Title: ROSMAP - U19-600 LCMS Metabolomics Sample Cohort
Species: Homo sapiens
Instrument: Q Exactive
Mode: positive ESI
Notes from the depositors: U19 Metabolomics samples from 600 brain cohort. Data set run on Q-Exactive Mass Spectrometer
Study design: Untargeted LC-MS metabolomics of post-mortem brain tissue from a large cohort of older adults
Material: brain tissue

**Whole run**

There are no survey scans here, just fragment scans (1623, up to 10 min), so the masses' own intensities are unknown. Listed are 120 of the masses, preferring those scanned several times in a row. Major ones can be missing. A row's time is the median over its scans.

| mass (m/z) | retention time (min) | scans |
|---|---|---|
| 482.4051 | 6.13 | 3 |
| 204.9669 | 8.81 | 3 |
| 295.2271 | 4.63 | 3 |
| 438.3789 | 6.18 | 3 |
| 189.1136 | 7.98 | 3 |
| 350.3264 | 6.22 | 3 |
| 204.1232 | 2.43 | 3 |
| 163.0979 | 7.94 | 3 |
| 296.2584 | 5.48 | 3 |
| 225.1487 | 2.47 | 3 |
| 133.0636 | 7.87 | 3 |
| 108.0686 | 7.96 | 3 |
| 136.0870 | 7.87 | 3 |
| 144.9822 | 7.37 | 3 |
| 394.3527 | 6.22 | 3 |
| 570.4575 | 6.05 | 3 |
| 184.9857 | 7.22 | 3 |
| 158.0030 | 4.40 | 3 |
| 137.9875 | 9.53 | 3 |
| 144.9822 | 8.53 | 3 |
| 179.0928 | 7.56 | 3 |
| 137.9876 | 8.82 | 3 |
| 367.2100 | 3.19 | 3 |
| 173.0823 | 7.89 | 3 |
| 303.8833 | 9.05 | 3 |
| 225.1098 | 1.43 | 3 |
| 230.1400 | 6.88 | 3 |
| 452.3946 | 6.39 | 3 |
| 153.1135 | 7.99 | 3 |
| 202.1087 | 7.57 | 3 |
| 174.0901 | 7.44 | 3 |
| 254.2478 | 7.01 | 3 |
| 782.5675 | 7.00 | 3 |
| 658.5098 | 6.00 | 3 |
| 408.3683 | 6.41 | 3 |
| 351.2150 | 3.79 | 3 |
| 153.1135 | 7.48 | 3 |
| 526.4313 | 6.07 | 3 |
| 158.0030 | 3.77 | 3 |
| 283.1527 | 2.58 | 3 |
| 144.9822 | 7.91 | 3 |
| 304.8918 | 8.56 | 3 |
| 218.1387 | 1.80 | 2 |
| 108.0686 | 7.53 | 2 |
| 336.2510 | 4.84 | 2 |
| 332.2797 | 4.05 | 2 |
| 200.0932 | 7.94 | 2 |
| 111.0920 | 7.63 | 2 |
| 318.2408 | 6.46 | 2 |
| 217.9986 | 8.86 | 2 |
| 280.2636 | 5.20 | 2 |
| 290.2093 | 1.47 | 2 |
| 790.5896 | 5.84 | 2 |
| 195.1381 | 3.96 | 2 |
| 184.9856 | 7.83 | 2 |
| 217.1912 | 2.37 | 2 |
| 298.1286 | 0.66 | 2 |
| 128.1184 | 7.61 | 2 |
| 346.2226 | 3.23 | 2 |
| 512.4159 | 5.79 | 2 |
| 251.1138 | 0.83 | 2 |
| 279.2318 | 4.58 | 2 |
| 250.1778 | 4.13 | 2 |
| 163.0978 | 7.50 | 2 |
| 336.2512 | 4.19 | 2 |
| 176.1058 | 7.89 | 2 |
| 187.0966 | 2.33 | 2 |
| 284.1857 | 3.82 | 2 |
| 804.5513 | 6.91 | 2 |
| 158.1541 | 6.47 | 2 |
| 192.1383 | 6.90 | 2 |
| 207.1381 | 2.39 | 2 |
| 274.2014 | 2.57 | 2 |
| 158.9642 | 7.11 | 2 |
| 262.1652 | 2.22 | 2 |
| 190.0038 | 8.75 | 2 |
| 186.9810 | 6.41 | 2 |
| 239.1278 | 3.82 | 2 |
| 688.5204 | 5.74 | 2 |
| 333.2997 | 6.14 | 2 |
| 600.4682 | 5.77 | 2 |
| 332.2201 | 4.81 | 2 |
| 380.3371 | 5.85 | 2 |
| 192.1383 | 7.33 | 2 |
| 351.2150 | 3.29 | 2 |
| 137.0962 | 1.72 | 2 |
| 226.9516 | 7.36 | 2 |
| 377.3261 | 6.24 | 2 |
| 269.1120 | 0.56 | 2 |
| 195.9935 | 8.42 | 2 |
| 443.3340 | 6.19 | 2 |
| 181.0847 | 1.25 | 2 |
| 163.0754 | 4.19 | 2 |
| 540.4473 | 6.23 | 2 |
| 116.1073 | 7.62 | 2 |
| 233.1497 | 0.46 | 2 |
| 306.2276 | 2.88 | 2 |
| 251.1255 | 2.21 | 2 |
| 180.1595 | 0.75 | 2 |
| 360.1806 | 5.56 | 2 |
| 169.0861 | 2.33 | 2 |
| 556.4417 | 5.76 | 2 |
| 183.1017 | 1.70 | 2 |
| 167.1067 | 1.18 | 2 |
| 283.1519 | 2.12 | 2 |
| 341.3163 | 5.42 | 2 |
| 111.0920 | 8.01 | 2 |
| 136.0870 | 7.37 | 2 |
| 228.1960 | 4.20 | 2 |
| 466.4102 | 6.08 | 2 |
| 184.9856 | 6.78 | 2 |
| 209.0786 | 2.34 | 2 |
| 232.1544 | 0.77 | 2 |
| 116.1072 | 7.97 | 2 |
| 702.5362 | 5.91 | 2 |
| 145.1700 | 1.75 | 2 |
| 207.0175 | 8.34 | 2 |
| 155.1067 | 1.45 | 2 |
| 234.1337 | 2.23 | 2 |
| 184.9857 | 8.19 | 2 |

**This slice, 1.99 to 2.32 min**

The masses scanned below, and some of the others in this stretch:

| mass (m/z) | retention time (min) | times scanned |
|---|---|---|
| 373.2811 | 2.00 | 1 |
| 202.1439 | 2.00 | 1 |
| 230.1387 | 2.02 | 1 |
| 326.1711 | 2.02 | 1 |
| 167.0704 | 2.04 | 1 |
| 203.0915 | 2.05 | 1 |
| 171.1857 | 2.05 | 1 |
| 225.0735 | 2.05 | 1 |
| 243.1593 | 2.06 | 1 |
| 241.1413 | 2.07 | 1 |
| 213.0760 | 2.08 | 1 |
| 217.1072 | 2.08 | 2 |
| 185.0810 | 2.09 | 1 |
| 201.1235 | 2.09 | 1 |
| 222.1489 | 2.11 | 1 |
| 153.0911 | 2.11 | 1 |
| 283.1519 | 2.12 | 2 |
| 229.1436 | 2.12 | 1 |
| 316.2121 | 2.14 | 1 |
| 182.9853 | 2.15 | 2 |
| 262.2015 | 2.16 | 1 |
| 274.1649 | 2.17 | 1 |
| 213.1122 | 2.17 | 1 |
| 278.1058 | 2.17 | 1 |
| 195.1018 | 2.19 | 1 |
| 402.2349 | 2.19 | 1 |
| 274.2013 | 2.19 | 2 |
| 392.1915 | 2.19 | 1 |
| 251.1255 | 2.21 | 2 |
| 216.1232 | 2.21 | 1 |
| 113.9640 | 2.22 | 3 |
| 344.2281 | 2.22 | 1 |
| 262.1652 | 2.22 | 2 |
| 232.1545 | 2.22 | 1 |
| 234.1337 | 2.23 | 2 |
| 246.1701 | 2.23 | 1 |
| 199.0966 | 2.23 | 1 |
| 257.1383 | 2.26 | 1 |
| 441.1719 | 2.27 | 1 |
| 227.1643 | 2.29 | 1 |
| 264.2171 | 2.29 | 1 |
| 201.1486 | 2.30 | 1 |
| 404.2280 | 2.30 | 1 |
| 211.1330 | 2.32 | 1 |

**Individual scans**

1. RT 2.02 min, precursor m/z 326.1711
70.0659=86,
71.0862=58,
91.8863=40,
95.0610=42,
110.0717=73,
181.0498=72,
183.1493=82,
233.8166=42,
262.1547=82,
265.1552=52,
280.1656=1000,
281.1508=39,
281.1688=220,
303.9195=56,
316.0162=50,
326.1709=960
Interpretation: Likely formula C15H23N3O5 ([M+H]+, ion C15H24N3O5+). Confidence 0.82.
Peak assignments:
- 70.0659: C4H8N+
- 71.0862: C5H11+
- 95.0610: C5H7N2+
- 110.0717: C5H8N3+
- 181.0498: C9H9O4+
- 183.1493: C10H19N2O+
- 262.1547: C14H20N3O2+
- 265.1552: C14H21N2O3+
- 280.1656: C14H22N3O3+
- 326.1709: precursor

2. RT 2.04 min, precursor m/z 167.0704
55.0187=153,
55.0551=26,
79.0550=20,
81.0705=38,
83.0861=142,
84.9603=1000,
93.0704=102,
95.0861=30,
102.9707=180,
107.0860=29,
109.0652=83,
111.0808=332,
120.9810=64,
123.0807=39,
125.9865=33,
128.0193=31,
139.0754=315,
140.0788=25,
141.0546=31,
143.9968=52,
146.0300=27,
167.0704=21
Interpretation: Composition C9H11O3+; not identified further.

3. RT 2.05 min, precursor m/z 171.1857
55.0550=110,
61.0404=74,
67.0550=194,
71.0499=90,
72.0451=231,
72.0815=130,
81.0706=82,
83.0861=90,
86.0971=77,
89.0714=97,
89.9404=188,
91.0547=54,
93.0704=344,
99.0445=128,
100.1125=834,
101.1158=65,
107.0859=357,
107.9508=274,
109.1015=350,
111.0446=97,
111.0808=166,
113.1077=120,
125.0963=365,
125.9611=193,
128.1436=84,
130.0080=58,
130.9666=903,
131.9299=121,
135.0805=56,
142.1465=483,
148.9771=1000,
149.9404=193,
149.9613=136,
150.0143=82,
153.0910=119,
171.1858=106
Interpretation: Composition C10H23N2+; not identified further. This scan alone may not settle the call. Much of the strong signal is not assigned to this ion.

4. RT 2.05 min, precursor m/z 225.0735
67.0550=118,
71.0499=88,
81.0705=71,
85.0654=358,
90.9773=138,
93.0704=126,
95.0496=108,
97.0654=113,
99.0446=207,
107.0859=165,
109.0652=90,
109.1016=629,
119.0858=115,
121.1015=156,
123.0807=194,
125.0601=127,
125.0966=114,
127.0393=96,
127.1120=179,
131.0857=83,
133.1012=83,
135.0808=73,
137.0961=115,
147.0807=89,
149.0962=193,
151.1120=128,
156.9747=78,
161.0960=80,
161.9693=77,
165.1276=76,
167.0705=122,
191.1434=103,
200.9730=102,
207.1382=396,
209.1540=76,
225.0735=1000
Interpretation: Likely formula C9H14O5 ([M+Na]+, ion C9H14NaO5+). Confidence 0.76.
Peak assignments:
- 67.0550: C5H7+
- 71.0499: C4H7O+
- 81.0705: C6H9+
- 85.0654: C5H9O+
- 93.0704: C7H9+
- 95.0496: C6H7O+
- 97.0654: C6H9O+
- 99.0446: C5H7O2+
- 107.0859: C8H11+
- 109.0652: C7H9O+
- 123.0807: C8H11O+
- 125.0601: C7H9O2+
- 127.0393: C6H7O3+
- 167.0705: C9H11O3+
- 225.0735: precursor

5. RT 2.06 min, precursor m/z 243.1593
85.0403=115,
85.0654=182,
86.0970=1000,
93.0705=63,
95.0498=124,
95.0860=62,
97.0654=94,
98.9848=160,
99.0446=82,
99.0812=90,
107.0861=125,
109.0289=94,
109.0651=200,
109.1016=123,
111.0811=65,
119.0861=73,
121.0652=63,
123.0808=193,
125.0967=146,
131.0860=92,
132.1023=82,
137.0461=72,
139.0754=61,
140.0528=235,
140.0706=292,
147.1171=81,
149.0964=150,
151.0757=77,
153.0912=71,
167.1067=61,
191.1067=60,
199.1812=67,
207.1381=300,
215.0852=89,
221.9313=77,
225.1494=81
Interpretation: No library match. No formula scored well. Losses from the precursor: 2 H2O to 207.1381. Fragments with one fitting formula: 125.0967 C8H13O+, 123.0808 C8H11O+, 111.0811 C7H11O+, 109.1016 C8H13+, 109.0651 C7H9O+, 107.0861 C8H11+, 99.0446 C5H7O2+, 97.0654 C6H9O+, 95.0860 C7H11+, 95.0498 C6H7O+, 93.0705 C7H9+, 86.0970 C5H12N+, 85.0654 C5H9O+.

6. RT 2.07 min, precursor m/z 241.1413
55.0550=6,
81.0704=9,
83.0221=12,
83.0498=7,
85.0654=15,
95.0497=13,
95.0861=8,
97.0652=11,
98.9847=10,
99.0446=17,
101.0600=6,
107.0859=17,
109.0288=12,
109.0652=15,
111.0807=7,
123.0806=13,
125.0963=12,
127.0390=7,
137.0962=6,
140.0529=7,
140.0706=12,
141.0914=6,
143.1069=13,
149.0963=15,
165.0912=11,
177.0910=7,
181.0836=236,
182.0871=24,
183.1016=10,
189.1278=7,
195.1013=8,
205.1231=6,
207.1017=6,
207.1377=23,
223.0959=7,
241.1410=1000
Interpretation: Ion formula probably C11H22NaO4+. Confidence 0.59.
Peak assignments:
- 85.0654: C5H9O+
- 95.0497: C6H7O+
- 97.0652: C6H9O+
- 99.0446: C5H7O2+
- 107.0859: C8H11+
- 109.0652: C7H9O+
- 123.0806: C8H11O+
- 125.0963: C8H13O+
- 143.1069: C8H15O2+
- 149.0963: C10H13O+
- 181.0836: C8H14NaO3+
- 241.1410: precursor

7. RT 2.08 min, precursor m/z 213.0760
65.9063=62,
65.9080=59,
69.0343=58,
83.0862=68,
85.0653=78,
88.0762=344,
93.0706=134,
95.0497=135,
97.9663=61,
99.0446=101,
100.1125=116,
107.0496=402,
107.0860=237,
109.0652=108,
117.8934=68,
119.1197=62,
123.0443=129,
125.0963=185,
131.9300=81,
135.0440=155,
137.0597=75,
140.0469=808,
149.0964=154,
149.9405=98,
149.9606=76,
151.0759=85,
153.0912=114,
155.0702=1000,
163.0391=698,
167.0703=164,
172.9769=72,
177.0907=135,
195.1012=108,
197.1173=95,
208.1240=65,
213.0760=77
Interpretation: Tentatively Danielone, COc1cc(C(=O)CO)cc(OC)c1O (C10H12O5, [M+H]+). Confidence 0.50.
Peak assignments:
- 69.0343: C4H5O+
- 83.0862: C6H11+
- 85.0653: C5H9O+
- 93.0706: C7H9+
- 95.0497: C6H7O+
- 99.0446: C5H7O2+
- 107.0496: C7H7O+
- 107.0860: C8H11+
- 109.0652: C7H9O+
- 123.0443: C7H7O2+
- 125.0963: C8H13O+
- 135.0440: C8H7O2+
- 137.0597: C8H9O2+
- 140.0469: C7H8O3+•
- 151.0759: C9H11O2+
- 155.0702: C8H11O3+
- 163.0391: C9H7O3+
- 167.0703: C9H11O3+
- 213.0760: precursor
Structure candidates for C10H12O5 [M+H]+, most likely first:
- Danielone, COc1cc(C(=O)CO)cc(OC)c1O: 50%
- 2-hydroxy-1-(3-hydroxy-2,4-dimethoxyphenyl)ethanone, COc1ccc(C(=O)CO)c(OC)c1O: 3%
- none of these: 47%

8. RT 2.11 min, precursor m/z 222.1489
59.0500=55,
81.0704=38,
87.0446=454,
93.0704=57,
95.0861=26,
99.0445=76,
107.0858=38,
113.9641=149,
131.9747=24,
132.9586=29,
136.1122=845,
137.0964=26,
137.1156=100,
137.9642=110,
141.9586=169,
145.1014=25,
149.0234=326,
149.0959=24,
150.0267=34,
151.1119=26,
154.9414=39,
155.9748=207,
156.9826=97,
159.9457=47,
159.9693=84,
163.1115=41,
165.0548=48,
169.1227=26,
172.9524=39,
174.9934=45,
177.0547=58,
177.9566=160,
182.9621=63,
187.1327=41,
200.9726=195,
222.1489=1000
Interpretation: Composition C13H20NO2+; not identified further. This scan alone may not settle the call.

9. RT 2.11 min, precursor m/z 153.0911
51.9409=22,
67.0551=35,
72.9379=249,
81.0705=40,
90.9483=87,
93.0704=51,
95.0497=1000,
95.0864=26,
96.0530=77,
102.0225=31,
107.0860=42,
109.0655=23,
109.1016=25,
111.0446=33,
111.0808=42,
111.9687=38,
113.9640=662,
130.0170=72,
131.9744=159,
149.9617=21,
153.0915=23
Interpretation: Likely formula C9H12O2 ([M+H]+, ion C9H13O2+). Much of the strong signal is not assigned to this ion.

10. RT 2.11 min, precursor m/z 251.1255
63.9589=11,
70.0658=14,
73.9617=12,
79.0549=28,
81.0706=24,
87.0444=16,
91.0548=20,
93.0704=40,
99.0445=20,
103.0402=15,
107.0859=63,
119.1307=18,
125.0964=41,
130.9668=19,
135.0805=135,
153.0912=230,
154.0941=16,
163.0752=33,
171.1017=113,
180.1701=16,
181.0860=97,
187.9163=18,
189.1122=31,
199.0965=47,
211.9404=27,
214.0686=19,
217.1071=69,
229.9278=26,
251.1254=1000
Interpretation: Ion formula probably C12H20NaO4+. This scan alone may not settle the call. Confidence 0.80.
Peak assignments:
- 79.0549: C6H7+
- 81.0706: C6H9+
- 87.0444: C4H7O2+
- 91.0548: C7H7+
- 93.0704: C7H9+
- 99.0445: C5H7O2+
- 107.0859: C8H11+
- 125.0964: C8H13O+
- 135.0805: C9H11O+
- 153.0912: C9H13O2+
- 163.0752: C10H11O2+
- 171.1017: C9H15O3+
- 181.0860: C10H13O3+
- 189.1122: C9H17O4+
- 199.0965: C10H15O4+
- 251.1254: precursor

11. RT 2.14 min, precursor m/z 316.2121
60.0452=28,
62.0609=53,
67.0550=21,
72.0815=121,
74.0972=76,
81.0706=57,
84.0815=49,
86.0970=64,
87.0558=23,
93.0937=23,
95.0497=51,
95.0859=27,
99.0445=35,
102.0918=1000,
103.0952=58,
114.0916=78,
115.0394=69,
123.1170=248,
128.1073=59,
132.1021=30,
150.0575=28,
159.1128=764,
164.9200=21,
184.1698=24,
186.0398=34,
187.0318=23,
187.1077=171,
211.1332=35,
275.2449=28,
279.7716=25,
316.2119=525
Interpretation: Ion formula probably C16H30NO5+. This scan alone may not settle the call. Confidence 0.75.
Peak assignments:
- 62.0609: C2H8NO+
- 72.0815: C4H10N+
- 74.0972: C4H12N+
- 81.0706: C6H9+
- 84.0815: C5H10N+
- 86.0970: C5H12N+
- 95.0497: C6H7O+
- 102.0918: C5H12NO+
- 114.0916: C6H12NO+
- 115.0394: C5H7O3+
- 123.1170: C9H15+
- 128.1073: C7H14NO+
- 316.2119: precursor

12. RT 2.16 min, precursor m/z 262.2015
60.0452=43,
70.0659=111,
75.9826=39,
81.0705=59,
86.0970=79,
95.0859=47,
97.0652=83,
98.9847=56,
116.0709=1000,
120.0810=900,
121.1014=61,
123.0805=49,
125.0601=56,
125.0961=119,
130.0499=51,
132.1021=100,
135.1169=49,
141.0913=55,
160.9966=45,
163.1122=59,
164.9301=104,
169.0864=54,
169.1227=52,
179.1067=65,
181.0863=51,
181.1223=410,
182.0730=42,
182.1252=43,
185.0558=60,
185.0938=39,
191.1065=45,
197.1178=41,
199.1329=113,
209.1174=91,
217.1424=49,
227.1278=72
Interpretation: Ion formula probably C13H28NO4+. Confidence 0.59.
Peak assignments:
- 60.0452: C2H6NO+
- 70.0659: C4H8N+
- 81.0705: C6H9+
- 86.0970: C5H12N+
- 95.0859: C7H11+
- 97.0652: C6H9O+
- 116.0709: C5H10NO2+
- 120.0810: C8H10N+
- 121.1014: C9H13+
- 123.0805: C8H11O+
- 125.0601: C7H9O2+
- 125.0961: C8H13O+
- 130.0499: C5H8NO3+
- 132.1021: C6H14NO2+
- 135.1169: C10H15+
- 141.0913: C8H13O2+
- 163.1122: C11H15O+
- 169.1227: C10H17O2+
- 181.1223: C11H17O2+
- 199.1329: C11H19O3+

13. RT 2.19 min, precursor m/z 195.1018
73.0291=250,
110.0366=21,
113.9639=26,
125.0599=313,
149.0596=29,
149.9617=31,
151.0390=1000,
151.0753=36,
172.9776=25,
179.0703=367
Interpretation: Likely formula C11H14O3 ([M+H]+, ion C11H15O3+). Confidence 0.73.
Peak assignments:
- 73.0291: C3H5O2+
- 125.0599: C7H9O2+
- 151.0390: C8H7O3+
- 179.0703: C10H11O3+

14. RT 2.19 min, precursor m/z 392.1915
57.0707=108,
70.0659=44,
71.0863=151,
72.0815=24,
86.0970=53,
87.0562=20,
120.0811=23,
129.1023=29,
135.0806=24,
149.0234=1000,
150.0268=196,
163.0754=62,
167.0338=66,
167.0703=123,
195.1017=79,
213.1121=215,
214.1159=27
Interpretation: Tentatively Dihydrosyringin, COc1cc(CCCO)cc(OC)c1OC1OC(CO)C(O)C(O)C1O or a related isomer (C17H26O9, [M+NH4]+). Confidence 0.52.
Peak assignments:
- 57.0707: C4H9+
- 71.0863: C5H11+
- 149.0234: C8H5O3+
- 163.0754: C10H11O2+
- 167.0338: C8H7O4+
- 167.0703: C9H11O3+
- 195.1017: C11H15O3+
- 213.1121: C11H17O4+
Structure candidates for C17H26O9 [M+NH4]+, most likely first:
- Dihydrosyringin, COc1cc(CCCO)cc(OC)c1OC1OC(CO)C(O)C(O)C1O: 34%
- none of these: 66%

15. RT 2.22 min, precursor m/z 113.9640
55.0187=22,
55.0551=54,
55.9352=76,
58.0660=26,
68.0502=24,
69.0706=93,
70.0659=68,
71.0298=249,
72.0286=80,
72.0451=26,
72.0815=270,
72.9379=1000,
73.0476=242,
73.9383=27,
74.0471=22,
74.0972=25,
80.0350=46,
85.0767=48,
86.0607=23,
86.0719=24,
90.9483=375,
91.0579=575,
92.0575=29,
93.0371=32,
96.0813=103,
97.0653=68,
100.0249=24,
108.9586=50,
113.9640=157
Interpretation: Reads as iron adduct ion (FeC2H4NO+). Confidence 0.97.

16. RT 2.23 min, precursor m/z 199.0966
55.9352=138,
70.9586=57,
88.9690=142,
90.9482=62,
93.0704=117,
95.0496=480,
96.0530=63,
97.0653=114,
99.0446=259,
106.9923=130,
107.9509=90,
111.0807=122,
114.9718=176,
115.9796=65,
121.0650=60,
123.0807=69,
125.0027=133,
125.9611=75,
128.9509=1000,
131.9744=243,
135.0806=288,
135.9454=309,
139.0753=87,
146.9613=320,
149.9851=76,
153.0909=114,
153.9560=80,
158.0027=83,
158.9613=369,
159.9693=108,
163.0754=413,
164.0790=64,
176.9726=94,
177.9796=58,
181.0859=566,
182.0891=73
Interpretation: Ion formula probably C10H15O4+. Much of the strong signal is not assigned to this ion.

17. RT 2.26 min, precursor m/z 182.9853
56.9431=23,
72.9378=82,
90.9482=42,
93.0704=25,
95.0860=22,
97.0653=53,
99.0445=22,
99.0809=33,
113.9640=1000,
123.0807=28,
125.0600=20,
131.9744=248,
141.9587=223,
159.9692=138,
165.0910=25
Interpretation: Reads as inorganic or metal-containing ion. Confidence 0.80.

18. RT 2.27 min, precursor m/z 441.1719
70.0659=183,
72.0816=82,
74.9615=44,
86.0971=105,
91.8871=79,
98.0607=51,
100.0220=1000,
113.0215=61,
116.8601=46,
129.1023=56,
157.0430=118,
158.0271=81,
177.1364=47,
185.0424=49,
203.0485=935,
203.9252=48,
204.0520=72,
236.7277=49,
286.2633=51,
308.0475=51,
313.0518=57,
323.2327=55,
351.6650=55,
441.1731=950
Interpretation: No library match. No formula scored well. Fragments with one fitting formula: 129.1023 C6H13N2O+, 98.0607 C5H8NO+.

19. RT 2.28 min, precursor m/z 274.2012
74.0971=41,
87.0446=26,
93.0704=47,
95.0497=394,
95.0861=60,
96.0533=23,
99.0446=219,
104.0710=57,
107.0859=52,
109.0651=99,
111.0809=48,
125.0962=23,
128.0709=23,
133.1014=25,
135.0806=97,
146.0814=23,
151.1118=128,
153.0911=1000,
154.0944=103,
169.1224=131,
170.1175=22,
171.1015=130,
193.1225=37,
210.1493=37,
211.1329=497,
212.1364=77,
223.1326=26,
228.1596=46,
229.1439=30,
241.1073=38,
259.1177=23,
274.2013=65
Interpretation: Ion formula probably C14H28NO4+. Confidence 0.72.
Peak assignments:
- 93.0704: C7H9+
- 95.0497: C6H7O+
- 95.0861: C7H11+
- 99.0446: C5H7O2+
- 107.0859: C8H11+
- 109.0651: C7H9O+
- 111.0809: C7H11O+
- 135.0806: C9H11O+
- 169.1224: C10H17O2+
- 171.1015: C9H15O3+
- 211.1329: C12H19O3+
- 228.1596: C12H22NO3+
- 274.2013: precursor

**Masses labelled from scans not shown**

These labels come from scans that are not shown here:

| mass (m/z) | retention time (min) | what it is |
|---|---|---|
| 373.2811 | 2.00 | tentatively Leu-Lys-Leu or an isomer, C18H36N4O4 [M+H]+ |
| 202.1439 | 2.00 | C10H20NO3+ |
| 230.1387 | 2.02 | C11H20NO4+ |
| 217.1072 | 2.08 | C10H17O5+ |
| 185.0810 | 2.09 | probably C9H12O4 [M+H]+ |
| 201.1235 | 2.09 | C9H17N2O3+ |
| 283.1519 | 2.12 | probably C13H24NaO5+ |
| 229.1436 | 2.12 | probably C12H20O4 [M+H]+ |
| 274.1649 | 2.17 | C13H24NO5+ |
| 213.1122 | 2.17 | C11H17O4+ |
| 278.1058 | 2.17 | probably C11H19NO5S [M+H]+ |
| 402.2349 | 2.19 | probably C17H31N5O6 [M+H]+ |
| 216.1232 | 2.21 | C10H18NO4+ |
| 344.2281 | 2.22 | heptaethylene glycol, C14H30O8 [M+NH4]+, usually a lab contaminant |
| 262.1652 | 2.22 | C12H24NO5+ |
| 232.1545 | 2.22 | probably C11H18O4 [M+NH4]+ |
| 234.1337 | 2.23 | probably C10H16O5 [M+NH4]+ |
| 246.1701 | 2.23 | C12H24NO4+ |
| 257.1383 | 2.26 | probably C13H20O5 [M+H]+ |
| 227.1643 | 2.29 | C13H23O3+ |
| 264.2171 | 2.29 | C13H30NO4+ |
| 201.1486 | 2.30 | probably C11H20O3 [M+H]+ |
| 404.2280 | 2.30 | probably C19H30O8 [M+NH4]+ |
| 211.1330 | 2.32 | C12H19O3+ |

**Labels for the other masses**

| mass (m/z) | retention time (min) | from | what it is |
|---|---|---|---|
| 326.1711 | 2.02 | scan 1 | probably C15H23N3O5 [M+H]+ |
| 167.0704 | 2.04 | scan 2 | probably C9H11O3+ |
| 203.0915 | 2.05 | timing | probably [M+H]+ of the molecule that gives 225.0735 (C9H14O5) |
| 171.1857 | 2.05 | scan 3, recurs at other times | probably C10H23N2+ (the spectrum may be mixed) (perhaps background, or a peak's tail) |
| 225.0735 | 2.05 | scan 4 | probably C9H14O5 [M+Na]+ |
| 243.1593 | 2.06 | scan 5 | unknown |
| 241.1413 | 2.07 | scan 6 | tentatively C11H22NaO4+ |
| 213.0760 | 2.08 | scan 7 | tentatively Danielone, C10H12O5 [M+H]+ |
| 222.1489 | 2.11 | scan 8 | probably C13H20NO2+ |
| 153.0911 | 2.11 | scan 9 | probably C9H12O2 [M+H]+ (the spectrum may be mixed) |
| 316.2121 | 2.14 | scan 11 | tentatively C16H30NO5+ |
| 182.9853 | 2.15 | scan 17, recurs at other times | probably an inorganic or metal-containing ion (perhaps background, or a peak's tail) |
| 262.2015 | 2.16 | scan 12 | tentatively C13H28NO4+ |
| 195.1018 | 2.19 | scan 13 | probably C11H14O3 [M+H]+ |
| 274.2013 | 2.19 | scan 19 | tentatively C14H28NO4+ |
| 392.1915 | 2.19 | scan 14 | tentatively Dihydrosyringin or an isomer, C17H26O9 [M+NH4]+ |
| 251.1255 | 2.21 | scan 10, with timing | probably [M+Na]+ of the molecule that gives 229.1436 (C12H20O4) |
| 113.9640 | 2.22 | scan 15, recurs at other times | probably an iron adduct ion (perhaps background, or a peak's tail) |
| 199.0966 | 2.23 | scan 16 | tentatively C10H15O4+ (the spectrum may be mixed) |
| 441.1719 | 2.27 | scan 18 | unknown |

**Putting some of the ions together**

- At 2.05 min, 2 masses probably come from one molecule, C9H14O5: 225.0735 [M+Na]+ and 203.0915 [M+H]+.
- At 2.12 min, 2 masses probably come from one molecule, C12H20O4: 229.1436 [M+H]+ and 251.1255 [M+Na]+.